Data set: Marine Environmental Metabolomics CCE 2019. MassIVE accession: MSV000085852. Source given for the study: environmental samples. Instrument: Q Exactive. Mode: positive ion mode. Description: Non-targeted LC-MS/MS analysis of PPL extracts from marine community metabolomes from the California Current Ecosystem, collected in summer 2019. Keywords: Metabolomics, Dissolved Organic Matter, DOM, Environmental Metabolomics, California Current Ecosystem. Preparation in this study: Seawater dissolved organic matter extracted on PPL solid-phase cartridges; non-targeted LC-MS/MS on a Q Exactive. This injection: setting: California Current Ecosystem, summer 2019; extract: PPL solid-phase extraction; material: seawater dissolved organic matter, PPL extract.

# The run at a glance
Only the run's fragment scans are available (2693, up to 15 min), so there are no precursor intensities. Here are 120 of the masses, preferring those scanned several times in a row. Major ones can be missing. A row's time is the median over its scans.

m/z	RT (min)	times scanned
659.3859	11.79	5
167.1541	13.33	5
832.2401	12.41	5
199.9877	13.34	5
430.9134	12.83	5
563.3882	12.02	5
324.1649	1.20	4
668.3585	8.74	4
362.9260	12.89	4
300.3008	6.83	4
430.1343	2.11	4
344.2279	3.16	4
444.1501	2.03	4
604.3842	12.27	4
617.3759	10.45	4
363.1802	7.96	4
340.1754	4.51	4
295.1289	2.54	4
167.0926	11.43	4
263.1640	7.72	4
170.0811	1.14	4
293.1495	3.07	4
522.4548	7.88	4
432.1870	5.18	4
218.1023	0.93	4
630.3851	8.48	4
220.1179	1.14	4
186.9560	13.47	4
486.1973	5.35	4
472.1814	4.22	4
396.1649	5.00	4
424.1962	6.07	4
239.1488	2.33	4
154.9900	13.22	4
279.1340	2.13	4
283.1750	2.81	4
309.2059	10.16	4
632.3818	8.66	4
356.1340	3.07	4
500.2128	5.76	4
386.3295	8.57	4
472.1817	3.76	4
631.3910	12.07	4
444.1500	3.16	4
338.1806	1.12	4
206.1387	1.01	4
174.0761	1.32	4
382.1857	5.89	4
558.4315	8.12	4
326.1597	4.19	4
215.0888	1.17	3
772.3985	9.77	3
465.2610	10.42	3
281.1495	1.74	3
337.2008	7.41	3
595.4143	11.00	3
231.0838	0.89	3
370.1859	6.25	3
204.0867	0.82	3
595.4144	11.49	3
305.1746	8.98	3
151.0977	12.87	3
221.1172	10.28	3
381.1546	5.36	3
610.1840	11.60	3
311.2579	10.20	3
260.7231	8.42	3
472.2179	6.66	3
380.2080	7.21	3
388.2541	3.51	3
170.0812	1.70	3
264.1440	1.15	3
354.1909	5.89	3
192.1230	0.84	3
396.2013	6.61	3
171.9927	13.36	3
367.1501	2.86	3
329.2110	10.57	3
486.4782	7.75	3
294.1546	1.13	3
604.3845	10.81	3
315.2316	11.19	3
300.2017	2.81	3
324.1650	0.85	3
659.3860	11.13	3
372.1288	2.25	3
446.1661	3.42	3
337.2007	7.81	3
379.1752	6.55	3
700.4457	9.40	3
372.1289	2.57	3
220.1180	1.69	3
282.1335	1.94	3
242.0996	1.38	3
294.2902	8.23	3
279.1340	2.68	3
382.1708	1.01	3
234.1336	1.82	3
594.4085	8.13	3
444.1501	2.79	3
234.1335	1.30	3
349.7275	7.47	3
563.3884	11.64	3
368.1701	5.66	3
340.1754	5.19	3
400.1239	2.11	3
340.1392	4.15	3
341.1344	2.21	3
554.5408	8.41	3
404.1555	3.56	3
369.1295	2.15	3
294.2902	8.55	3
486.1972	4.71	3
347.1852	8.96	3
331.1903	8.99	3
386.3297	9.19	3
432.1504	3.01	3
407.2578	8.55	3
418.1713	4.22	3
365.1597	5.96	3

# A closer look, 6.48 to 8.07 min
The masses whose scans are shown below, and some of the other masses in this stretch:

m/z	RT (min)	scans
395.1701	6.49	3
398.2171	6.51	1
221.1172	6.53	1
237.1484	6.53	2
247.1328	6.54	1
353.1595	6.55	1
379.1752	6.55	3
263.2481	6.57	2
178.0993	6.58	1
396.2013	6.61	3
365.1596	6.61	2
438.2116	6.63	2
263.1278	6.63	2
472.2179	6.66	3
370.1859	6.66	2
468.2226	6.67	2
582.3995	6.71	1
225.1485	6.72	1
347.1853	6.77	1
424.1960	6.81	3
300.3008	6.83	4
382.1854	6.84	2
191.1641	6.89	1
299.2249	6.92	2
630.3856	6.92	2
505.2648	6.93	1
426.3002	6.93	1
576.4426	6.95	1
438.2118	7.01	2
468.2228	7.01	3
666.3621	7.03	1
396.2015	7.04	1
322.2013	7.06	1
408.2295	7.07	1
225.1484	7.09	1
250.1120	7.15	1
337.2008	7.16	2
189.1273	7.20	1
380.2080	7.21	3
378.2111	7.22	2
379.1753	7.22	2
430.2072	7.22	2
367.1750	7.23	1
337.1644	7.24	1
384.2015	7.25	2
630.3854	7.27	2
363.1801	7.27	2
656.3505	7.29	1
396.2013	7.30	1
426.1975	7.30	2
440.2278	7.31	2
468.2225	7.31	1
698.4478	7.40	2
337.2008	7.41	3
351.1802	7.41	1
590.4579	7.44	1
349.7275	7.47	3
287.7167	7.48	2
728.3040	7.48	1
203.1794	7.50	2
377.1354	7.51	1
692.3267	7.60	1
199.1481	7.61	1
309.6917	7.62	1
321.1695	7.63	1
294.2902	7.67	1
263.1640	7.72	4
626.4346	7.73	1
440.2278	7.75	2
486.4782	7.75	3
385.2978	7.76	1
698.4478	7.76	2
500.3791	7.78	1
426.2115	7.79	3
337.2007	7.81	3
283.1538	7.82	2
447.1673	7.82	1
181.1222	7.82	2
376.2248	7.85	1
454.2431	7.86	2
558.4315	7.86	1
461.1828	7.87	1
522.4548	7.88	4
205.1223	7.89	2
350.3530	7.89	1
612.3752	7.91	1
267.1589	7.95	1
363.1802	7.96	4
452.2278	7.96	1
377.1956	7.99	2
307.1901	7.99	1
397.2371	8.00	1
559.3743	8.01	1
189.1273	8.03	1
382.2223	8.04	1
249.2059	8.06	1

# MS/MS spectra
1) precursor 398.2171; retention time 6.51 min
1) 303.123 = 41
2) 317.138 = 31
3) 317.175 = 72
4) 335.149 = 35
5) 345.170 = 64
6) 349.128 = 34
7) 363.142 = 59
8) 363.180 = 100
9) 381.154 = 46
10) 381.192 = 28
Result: Likely formula C20H28O7 ([M+NH4]+, ion C20H32NO7+). (p = 0.98).
Annotated peaks:
m/z 381.192 C20H29O7+ (NH3 lost)
m/z 363.180 C20H27O6+ (H2O + NH3 lost)
m/z 345.170 C20H25O5+ (2 H2O + NH3 lost)
m/z 335.149 C18H23O6+
m/z 317.175 C19H25O4+
m/z 317.138 C18H21O5+
m/z 303.123 C17H19O5+

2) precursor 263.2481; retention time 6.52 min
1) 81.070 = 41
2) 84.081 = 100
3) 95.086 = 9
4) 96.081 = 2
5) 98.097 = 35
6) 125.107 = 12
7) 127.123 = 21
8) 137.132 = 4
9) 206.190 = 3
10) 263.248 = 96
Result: The ion is C17H31N2+. (p = 0.99).
Annotated peaks:
m/z 263.248 C17H31N2+ precursor
m/z 137.132 C10H17+
m/z 127.123 C7H15N2+
m/z 125.107 C7H13N2+
m/z 98.097 C6H12N+
m/z 95.086 C7H11+
m/z 84.081 C5H10N+
m/z 81.070 C6H9+

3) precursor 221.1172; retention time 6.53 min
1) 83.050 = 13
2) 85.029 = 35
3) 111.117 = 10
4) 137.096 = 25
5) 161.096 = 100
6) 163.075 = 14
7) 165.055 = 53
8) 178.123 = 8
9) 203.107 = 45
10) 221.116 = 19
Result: The ion is C13H17O3+. (p = 1.00).
Annotated peaks:
m/z 221.116 C13H17O3+ precursor
m/z 203.107 C13H15O2+ (H2O lost)
m/z 165.055 C9H9O3+ (C4H8 lost)
m/z 163.075 C10H11O2+ (C3H6O lost)
m/z 161.096 C11H13O+ (C2H4O2 lost)
m/z 137.096 C9H13O+ (C4H4O2 lost)
m/z 85.029 C4H5O2+
m/z 83.050 C5H7O+

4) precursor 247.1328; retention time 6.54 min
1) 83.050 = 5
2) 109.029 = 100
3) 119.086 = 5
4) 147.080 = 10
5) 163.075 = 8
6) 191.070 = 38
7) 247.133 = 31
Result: The ion is C15H19O3+. (p = 1.00).
Annotated peaks:
m/z 247.133 C15H19O3+ precursor
m/z 191.070 C11H11O3+ (C4H8 lost)
m/z 163.075 C10H11O2+ (C5H8O lost)
m/z 147.080 C10H11O+
m/z 119.086 C9H11+
m/z 109.029 C6H5O2+
m/z 83.050 C5H7O+

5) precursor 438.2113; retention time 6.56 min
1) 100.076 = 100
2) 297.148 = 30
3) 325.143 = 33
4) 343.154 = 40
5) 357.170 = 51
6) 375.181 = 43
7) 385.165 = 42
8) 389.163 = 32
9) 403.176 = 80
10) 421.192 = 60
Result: The ion is C22H32NO8+. (p = 0.94).
Annotated peaks:
m/z 403.176 C22H27O7+ (H2O + NH3 lost)
m/z 385.165 C22H25O6+ (2 H2O + NH3 lost)
m/z 375.181 C21H27O6+ (CH5NO2 lost)
m/z 357.170 C21H25O5+
m/z 343.154 C20H23O5+
m/z 325.143 C20H21O4+
m/z 297.148 C19H21O3+

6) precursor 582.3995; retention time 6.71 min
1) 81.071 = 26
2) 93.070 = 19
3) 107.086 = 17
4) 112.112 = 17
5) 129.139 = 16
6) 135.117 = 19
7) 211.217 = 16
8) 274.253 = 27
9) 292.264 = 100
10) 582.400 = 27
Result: Low-mass fragments fit 135.117 C10H15+, 129.139 C7H17N2+, 112.112 C7H14N+, 107.086 C8H11+, 93.070 C7H9+, 81.071 C6H9+.

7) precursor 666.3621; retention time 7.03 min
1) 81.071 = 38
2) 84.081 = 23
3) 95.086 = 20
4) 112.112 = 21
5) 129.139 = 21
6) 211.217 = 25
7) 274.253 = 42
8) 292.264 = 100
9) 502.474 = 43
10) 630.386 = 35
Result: Precursor loses HCl to 630.386. Low-mass fragments fit 129.139 C7H17N2+, 112.112 C7H14N+, 95.086 C7H11+, 84.081 C5H10N+, 81.071 C6H9+. Often a marker: 84.081 (lysine or pipecolate immonium); isomers are possible.

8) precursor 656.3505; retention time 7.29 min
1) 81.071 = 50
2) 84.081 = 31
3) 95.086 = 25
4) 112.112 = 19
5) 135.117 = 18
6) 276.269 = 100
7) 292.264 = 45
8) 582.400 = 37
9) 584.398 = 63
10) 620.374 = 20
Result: Low-mass fragments fit 135.117 C10H15+, 112.112 C7H14N+, 95.086 C7H11+, 84.081 C5H10N+, 81.071 C6H9+. Often a marker: 84.081 (lysine or pipecolate immonium); isomers are possible.

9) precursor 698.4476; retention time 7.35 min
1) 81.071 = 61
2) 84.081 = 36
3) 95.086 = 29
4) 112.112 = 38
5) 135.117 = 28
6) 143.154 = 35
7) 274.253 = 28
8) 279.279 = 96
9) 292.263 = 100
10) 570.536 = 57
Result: Low-mass fragments fit 143.154 C8H19N2+, 135.117 C10H15+, 112.112 C7H14N+, 95.086 C7H11+, 84.081 C5H10N+, 81.071 C6H9+. Often a marker: 84.081 (lysine or pipecolate immonium); isomers are possible.

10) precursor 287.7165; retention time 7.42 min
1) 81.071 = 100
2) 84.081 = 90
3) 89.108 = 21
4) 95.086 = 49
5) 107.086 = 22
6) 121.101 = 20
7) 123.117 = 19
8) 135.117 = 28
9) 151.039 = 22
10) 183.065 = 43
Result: Low-mass fragments fit 84.081 C5H10N+, 81.071 C6H9+. Often a marker: 84.081 (lysine or pipecolate immonium); isomers are possible.

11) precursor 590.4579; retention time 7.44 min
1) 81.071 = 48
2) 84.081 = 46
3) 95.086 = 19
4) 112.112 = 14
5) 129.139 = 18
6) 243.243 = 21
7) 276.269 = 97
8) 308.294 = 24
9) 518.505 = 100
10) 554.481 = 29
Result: Low-mass fragments fit 129.139 C7H17N2+, 112.112 C7H14N+, 95.086 C7H11+, 84.081 C5H10N+, 81.071 C6H9+. Often a marker: 84.081 (lysine or pipecolate immonium); isomers are possible.

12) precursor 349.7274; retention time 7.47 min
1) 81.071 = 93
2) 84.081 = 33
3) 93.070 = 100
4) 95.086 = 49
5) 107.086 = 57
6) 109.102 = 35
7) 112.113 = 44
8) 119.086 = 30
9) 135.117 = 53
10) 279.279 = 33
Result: Low-mass fragments fit 135.117 C10H15+, 119.086 C9H11+, 112.113 C7H14N+, 109.102 C8H13+, 107.086 C8H11+, 95.086 C7H11+, 93.070 C7H9+, 84.081 C5H10N+, 81.071 C6H9+. Often a marker: 84.081 (lysine or pipecolate immonium); isomers are possible.

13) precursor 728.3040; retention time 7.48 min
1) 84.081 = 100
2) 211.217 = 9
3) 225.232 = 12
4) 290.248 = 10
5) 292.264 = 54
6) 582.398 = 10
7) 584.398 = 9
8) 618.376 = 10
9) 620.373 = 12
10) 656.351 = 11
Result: Low-mass fragments fit 84.081 C5H10N+. Often a marker: 84.081 (lysine or pipecolate immonium); isomers are possible.

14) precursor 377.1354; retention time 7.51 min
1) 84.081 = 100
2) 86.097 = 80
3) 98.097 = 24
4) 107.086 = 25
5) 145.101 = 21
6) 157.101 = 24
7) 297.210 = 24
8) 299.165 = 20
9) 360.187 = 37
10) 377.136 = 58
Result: Low-mass fragments fit 157.101 C12H13+, 145.101 C11H13+, 107.086 C8H11+, 98.097 C6H12N+, 86.097 C5H12N+, 84.081 C5H10N+. Often a marker: 86.097 (leucine or isoleucine immonium), 84.081 (lysine or pipecolate immonium); isomers are possible.

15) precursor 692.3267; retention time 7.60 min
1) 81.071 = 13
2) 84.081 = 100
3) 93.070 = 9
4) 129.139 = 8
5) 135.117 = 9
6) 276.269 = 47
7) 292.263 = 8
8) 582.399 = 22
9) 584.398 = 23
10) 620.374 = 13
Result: Low-mass fragments fit 135.117 C10H15+, 129.139 C7H17N2+, 93.070 C7H9+, 84.081 C5H10N+, 81.071 C6H9+. Often a marker: 84.081 (lysine or pipecolate immonium); isomers are possible.

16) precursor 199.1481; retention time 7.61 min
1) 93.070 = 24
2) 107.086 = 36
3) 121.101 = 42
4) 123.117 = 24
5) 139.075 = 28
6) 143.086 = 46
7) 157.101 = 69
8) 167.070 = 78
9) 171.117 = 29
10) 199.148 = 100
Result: Precursor loses C2H4 to 171.117, C3H6 to 157.101, C4H8 to 143.086, C6H6 to 121.101. Low-mass fragments fit 171.117 C13H15+, 157.101 C12H13+, 143.086 C11H11+, 121.101 C9H13+, 107.086 C8H11+, 93.070 C7H9+.

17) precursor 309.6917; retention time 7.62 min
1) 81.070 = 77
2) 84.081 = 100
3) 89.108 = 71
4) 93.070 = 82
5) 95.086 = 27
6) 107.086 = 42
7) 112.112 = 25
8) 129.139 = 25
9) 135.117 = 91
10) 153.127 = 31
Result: Low-mass fragments fit 107.086 C8H11+, 95.086 C7H11+, 93.070 C7H9+, 89.108 C4H13N2+, 84.081 C5H10N+, 81.070 C6H9+. Often a marker: 84.081 (lysine or pipecolate immonium); isomers are possible.

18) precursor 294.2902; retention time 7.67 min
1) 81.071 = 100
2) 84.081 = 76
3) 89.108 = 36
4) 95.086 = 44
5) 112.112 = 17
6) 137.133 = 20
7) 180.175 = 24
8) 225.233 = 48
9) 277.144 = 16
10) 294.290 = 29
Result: Low-mass fragments fit 137.133 C10H17+, 112.112 C7H14N+, 95.086 C7H11+, 89.108 C4H13N2+, 84.081 C5H10N+, 81.071 C6H9+. Often a marker: 84.081 (lysine or pipecolate immonium); isomers are possible. Formula candidates: C18H36N3+, score 0.49.

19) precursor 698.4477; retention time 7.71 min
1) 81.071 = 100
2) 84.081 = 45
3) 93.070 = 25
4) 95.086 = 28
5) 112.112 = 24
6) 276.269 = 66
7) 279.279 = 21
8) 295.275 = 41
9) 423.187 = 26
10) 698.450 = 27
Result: Low-mass fragments fit 112.112 C7H14N+, 95.086 C7H11+, 93.070 C7H9+, 84.081 C5H10N+, 81.071 C6H9+. Often a marker: 84.081 (lysine or pipecolate immonium); isomers are possible.

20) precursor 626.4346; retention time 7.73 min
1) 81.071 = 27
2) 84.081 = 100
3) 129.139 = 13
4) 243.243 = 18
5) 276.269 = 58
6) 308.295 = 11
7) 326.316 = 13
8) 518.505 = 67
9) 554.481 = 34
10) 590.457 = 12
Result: Low-mass fragments fit 129.139 C7H17N2+, 84.081 C5H10N+, 81.071 C6H9+. Often a marker: 84.081 (lysine or pipecolate immonium); isomers are possible.

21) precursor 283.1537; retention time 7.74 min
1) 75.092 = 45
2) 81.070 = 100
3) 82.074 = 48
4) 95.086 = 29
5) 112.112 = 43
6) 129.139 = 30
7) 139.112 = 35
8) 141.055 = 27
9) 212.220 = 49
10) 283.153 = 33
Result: Likely formula C15H22O5 ([M+H]+, ion C15H23O5+).

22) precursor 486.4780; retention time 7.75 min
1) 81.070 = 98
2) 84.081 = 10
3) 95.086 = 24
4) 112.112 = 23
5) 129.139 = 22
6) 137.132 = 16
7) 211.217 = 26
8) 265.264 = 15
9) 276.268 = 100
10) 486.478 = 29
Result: Likely formula C32H59N3 ([M+H]+, ion C32H60N3+). (p = 0.79).
Candidates for C32H59N3 [M+H]+, with the chance of each:
0.07 CC(C)=CCCC(C)=CCCC(C)=CCNCCCCNCCCNCC=C(C)CCC=C(C)C (in silico)
0.03 CC(C)=CCCC(C)=CCCC(C)=CCNCCCCN(CC=C(C)CCC=C(C)C)CCCN (in silico)
0.90 something else
Annotated peaks:
m/z 486.478 C32H60N3+ precursor
m/z 276.268 C19H34N+
m/z 265.264 C17H33N2+
m/z 211.217 C13H27N2+
m/z 137.132 C10H17+
m/z 129.139 C7H17N2+
m/z 112.112 C7H14N+
m/z 95.086 C7H11+
m/z 84.081 C5H10N+
m/z 81.070 C6H9+

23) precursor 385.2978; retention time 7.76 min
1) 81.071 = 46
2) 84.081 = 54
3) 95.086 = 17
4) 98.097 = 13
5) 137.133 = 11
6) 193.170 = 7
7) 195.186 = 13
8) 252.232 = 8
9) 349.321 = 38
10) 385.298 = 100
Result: Precursor loses HCl to 349.321. Low-mass fragments fit 137.133 C10H17+, 98.097 C6H12N+, 95.086 C7H11+, 84.081 C5H10N+, 81.071 C6H9+. Often a marker: 84.081 (lysine or pipecolate immonium); isomers are possible.

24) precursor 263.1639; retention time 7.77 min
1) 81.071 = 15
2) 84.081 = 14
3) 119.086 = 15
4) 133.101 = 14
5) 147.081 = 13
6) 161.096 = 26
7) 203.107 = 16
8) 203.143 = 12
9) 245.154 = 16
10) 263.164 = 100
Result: Precursor loses H2O to 245.154, C2H4O2 to 203.143. Low-mass fragments fit 133.101 C10H13+, 119.086 C9H11+, 84.081 C5H10N+, 81.071 C6H9+. Often a marker: 84.081 (lysine or pipecolate immonium); isomers are possible.

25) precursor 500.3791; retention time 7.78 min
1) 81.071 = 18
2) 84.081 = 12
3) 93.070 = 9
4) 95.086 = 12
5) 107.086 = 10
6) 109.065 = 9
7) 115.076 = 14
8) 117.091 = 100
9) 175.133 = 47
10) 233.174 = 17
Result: [M+NH4]+ of C24H50O9; probably PPG (8), CC(O)COC(C)COC(C)COC(C)COC(C)COC(C)COC(C)COC(C)CO or a near isomer. (p = 0.81). Likely class: Organooxygen compounds.
Candidates for C24H50O9 [M+NH4]+, with the chance of each:
0.21 PPG (8), CC(O)COC(C)COC(C)COC(C)COC(C)COC(C)COC(C)COC(C)CO
0.79 something else
Annotated peaks:
m/z 233.174 C12H25O4+
m/z 175.133 C9H19O3+
m/z 117.091 C6H13O2+
m/z 115.076 C6H11O2+
m/z 109.065 C7H9O+
m/z 107.086 C8H11+
m/z 95.086 C7H11+
m/z 93.070 C7H9+
m/z 81.071 C6H9+

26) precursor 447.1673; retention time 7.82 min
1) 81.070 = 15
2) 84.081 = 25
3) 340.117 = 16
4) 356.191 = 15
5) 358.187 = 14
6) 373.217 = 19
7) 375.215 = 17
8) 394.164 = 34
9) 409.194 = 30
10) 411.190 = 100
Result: Low-mass fragments fit 84.081 C5H10N+, 81.070 C6H9+. Often a marker: 84.081 (lysine or pipecolate immonium); isomers are possible.

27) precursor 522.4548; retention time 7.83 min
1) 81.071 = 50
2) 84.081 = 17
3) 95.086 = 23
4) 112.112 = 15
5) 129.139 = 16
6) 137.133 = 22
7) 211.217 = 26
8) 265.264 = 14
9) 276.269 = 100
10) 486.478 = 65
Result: Low-mass fragments fit 137.133 C10H17+, 129.139 C7H17N2+, 112.112 C7H14N+, 95.086 C7H11+, 84.081 C5H10N+, 81.071 C6H9+. Often a marker: 84.081 (lysine or pipecolate immonium); isomers are possible.

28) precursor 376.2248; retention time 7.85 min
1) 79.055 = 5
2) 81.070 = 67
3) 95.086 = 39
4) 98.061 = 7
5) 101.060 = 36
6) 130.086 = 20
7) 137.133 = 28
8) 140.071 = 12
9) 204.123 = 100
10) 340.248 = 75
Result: Precursor loses HCl to 340.248. Low-mass fragments fit 137.133 C10H17+, 130.086 C6H12NO2+, 101.060 C5H9O2+, 98.061 C5H8NO+, 95.086 C7H11+, 81.070 C6H9+, 79.055 C6H7+.

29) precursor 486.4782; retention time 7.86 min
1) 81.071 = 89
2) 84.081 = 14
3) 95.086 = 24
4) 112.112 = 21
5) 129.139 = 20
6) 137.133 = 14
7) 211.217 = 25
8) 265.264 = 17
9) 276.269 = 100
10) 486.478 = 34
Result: Likely formula C32H59N3 ([M+H]+, ion C32H60N3+). (p = 0.78).
Candidates for C32H59N3 [M+H]+, with the chance of each:
0.07 CC(C)=CCCC(C)=CCCC(C)=CCNCCCCNCCCNCC=C(C)CCC=C(C)C (in silico)
0.03 CC(C)=CCCC(C)=CCCC(C)=CCNCCCCN(CC=C(C)CCC=C(C)C)CCCN (in silico)
0.90 something else
Annotated peaks:
m/z 486.478 C32H60N3+ precursor
m/z 276.269 C19H34N+
m/z 265.264 C17H33N2+
m/z 211.217 C13H27N2+
m/z 137.133 C10H17+
m/z 129.139 C7H17N2+
m/z 112.112 C7H14N+
m/z 95.086 C7H11+
m/z 84.081 C5H10N+
m/z 81.071 C6H9+

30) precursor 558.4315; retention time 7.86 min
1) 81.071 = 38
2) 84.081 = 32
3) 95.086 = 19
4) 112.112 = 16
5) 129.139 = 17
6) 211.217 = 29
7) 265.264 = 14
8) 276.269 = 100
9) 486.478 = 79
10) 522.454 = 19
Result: Low-mass fragments fit 129.139 C7H17N2+, 112.112 C7H14N+, 95.086 C7H11+, 84.081 C5H10N+, 81.071 C6H9+. Often a marker: 84.081 (lysine or pipecolate immonium); isomers are possible.

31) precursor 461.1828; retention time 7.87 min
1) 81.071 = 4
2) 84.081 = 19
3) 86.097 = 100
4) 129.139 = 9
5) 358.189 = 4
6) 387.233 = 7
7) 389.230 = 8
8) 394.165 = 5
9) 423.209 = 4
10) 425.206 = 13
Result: Low-mass fragments fit 129.139 C7H17N2+, 86.097 C5H12N+, 84.081 C5H10N+. Often a marker: 86.097 (leucine or isoleucine immonium), 84.081 (lysine or pipecolate immonium); isomers are possible.

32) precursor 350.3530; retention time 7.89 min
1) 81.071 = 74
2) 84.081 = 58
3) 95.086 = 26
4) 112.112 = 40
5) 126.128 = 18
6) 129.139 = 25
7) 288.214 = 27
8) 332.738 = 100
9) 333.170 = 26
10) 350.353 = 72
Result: Likely formula C22H43N3 ([M+H]+, ion C22H44N3+). (p = 0.76).
Annotated peaks:
m/z 350.353 C22H44N3+ precursor
m/z 129.139 C7H17N2+
m/z 126.128 C8H16N+
m/z 112.112 C7H14N+
m/z 95.086 C7H11+
m/z 84.081 C5H10N+
m/z 81.071 C6H9+

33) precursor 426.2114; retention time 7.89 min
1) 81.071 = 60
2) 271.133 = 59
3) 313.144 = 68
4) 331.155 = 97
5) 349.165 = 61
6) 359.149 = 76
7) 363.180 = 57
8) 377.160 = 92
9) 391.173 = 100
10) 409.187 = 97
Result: The ion is C21H32NO8+. (p = 1.00).
Annotated peaks:
m/z 409.187 C21H29O8+ (NH3 lost)
m/z 377.160 C20H25O7+
m/z 363.180 C20H27O6+ (CH5NO2 lost)
m/z 359.149 C20H23O6+
m/z 349.165 C19H25O6+ (C2H7NO2 lost)
m/z 331.155 C19H23O5+
m/z 313.144 C19H21O4+
m/z 81.071 C6H9+

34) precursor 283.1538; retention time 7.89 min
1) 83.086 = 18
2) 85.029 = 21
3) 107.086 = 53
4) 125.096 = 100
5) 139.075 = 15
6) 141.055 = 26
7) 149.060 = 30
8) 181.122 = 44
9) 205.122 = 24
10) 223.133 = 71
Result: Likely formula C15H22O5 ([M+H]+, ion C15H23O5+). (p = 0.89).
Annotated peaks:
m/z 223.133 C13H19O3+ (C2H4O2 lost)
m/z 205.122 C13H17O2+ (C2H6O3 lost)
m/z 181.122 C11H17O2+
m/z 149.060 C9H9O2+
m/z 141.055 C7H9O3+
m/z 139.075 C8H11O2+
m/z 125.096 C8H13O+
m/z 107.086 C8H11+
m/z 85.029 C4H5O2+
m/z 83.086 C6H11+

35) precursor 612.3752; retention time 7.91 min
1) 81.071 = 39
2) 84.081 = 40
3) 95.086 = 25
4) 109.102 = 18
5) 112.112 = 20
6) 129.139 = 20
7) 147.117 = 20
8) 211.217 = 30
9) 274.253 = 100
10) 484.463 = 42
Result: Low-mass fragments fit 147.117 C11H15+, 129.139 C7H17N2+, 112.112 C7H14N+, 109.102 C8H13+, 95.086 C7H11+, 84.081 C5H10N+, 81.071 C6H9+. Often a marker: 84.081 (lysine or pipecolate immonium); isomers are possible.

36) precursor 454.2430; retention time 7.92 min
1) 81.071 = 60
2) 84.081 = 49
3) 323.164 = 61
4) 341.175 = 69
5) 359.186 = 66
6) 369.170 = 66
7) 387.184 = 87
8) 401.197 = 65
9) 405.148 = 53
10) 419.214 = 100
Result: The ion is C23H36NO8+. (p = 1.00).
Annotated peaks:
m/z 401.197 C23H29O6+ (2 H2O + NH3 lost)
m/z 369.170 C22H25O5+
m/z 359.186 C21H27O5+
m/z 341.175 C21H25O4+
m/z 323.164 C21H23O3+
m/z 81.071 C6H9+

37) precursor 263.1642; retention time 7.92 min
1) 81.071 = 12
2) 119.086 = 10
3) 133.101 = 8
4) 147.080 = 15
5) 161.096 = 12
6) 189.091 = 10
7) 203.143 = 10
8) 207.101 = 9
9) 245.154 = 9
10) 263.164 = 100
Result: Precursor loses H2O to 245.154, C4H8 to 207.101, C2H4O2 to 203.143. Low-mass fragments fit 133.101 C10H13+, 119.086 C9H11+, 81.071 C6H9+.

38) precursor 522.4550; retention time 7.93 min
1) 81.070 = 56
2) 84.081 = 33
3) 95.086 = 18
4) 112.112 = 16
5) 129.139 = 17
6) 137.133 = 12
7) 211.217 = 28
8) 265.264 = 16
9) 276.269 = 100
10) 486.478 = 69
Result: Low-mass fragments fit 137.133 C10H17+, 129.139 C7H17N2+, 112.112 C7H14N+, 95.086 C7H11+, 84.081 C5H10N+, 81.070 C6H9+. Often a marker: 84.081 (lysine or pipecolate immonium); isomers are possible.

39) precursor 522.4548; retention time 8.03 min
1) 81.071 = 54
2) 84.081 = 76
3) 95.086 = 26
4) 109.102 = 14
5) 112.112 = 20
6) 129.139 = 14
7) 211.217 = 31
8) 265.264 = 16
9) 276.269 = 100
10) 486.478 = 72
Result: Precursor loses HCl to 486.478. Low-mass fragments fit 129.139 C7H17N2+, 112.112 C7H14N+, 109.102 C8H13+, 95.086 C7H11+, 84.081 C5H10N+, 81.071 C6H9+. Often a marker: 84.081 (lysine or pipecolate immonium); isomers are possible.

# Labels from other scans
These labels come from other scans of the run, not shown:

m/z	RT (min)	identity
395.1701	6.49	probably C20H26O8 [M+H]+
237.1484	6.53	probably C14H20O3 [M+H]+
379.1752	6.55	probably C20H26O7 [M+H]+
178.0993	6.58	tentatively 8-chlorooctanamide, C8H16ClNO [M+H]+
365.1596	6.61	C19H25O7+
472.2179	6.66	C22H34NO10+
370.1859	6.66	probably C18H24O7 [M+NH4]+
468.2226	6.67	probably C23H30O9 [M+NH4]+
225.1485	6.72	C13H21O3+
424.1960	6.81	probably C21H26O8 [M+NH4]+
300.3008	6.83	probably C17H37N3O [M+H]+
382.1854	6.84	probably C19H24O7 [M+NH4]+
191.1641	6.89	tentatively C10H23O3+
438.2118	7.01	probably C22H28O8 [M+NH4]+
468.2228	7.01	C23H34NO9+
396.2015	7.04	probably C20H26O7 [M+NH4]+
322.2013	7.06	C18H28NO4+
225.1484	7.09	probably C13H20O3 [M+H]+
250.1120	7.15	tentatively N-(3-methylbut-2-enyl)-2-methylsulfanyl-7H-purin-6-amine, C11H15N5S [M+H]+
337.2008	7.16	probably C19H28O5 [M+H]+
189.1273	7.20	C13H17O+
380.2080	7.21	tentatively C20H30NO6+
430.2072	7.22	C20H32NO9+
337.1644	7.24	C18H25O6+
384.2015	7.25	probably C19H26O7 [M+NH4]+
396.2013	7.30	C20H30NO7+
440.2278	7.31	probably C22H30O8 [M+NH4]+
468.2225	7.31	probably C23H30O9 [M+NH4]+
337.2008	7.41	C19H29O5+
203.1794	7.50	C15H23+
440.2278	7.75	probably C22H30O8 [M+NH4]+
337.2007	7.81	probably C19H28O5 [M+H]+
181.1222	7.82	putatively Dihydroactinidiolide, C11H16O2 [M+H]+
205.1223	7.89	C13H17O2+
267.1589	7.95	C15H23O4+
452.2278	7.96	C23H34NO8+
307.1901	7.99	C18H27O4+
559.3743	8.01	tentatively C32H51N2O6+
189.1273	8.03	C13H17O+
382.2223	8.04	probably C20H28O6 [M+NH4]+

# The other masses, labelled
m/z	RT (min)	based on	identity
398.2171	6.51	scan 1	probably C20H28O7 [M+NH4]+
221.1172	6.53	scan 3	C13H17O3+
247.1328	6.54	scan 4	C15H19O3+
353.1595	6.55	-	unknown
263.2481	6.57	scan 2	C17H31N2+
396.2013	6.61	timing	probably [M+NH4]+ of the molecule that gives 379.1752 (C20H26O7)
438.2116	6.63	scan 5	C22H32NO8+
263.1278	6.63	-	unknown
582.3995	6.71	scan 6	unknown
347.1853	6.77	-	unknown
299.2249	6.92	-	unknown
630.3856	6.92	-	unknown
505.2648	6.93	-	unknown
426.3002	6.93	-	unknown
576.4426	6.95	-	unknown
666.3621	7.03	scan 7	unknown
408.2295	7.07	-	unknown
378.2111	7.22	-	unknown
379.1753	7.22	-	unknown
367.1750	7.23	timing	probably [M+H]+ of the molecule that gives 384.2015 (C19H26O7)
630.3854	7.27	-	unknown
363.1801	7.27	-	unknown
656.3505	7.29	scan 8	unknown
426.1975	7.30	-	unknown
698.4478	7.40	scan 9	unknown
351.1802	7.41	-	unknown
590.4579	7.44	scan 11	unknown
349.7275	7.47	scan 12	unknown
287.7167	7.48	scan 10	unknown
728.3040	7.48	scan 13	unknown
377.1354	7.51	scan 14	unknown
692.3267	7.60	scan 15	unknown
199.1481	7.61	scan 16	unknown
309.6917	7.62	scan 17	unknown
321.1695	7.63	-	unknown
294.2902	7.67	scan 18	unknown
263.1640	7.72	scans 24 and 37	unknown
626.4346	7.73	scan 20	unknown
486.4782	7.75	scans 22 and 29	probably C32H59N3 [M+H]+
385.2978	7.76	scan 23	unknown
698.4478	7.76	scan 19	unknown
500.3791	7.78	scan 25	likely PPG (8) or an isomer, C24H50O9 [M+NH4]+, usually a lab contaminant
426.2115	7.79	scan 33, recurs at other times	C21H32NO8+ (perhaps background, or a peak's tail)
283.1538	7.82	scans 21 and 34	probably C15H22O5 [M+H]+
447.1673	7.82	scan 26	unknown
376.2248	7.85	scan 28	unknown
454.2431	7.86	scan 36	C23H36NO8+
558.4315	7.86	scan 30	unknown
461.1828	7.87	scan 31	unknown
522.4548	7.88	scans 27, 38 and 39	unknown
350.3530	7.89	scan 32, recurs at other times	probably C22H43N3 [M+H]+ (perhaps background, or a peak's tail)
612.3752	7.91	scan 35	unknown
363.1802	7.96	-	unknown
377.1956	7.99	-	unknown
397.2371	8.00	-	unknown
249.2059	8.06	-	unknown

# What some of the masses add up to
- At 6.55 min, 2 masses probably come from one molecule, C20H26O7: 379.1752 [M+H]+ and 396.2013 [M+NH4]+.
- At 7.25 min, 2 masses probably come from one molecule, C19H26O7: 384.2015 [M+NH4]+ and 367.1750 [M+H]+.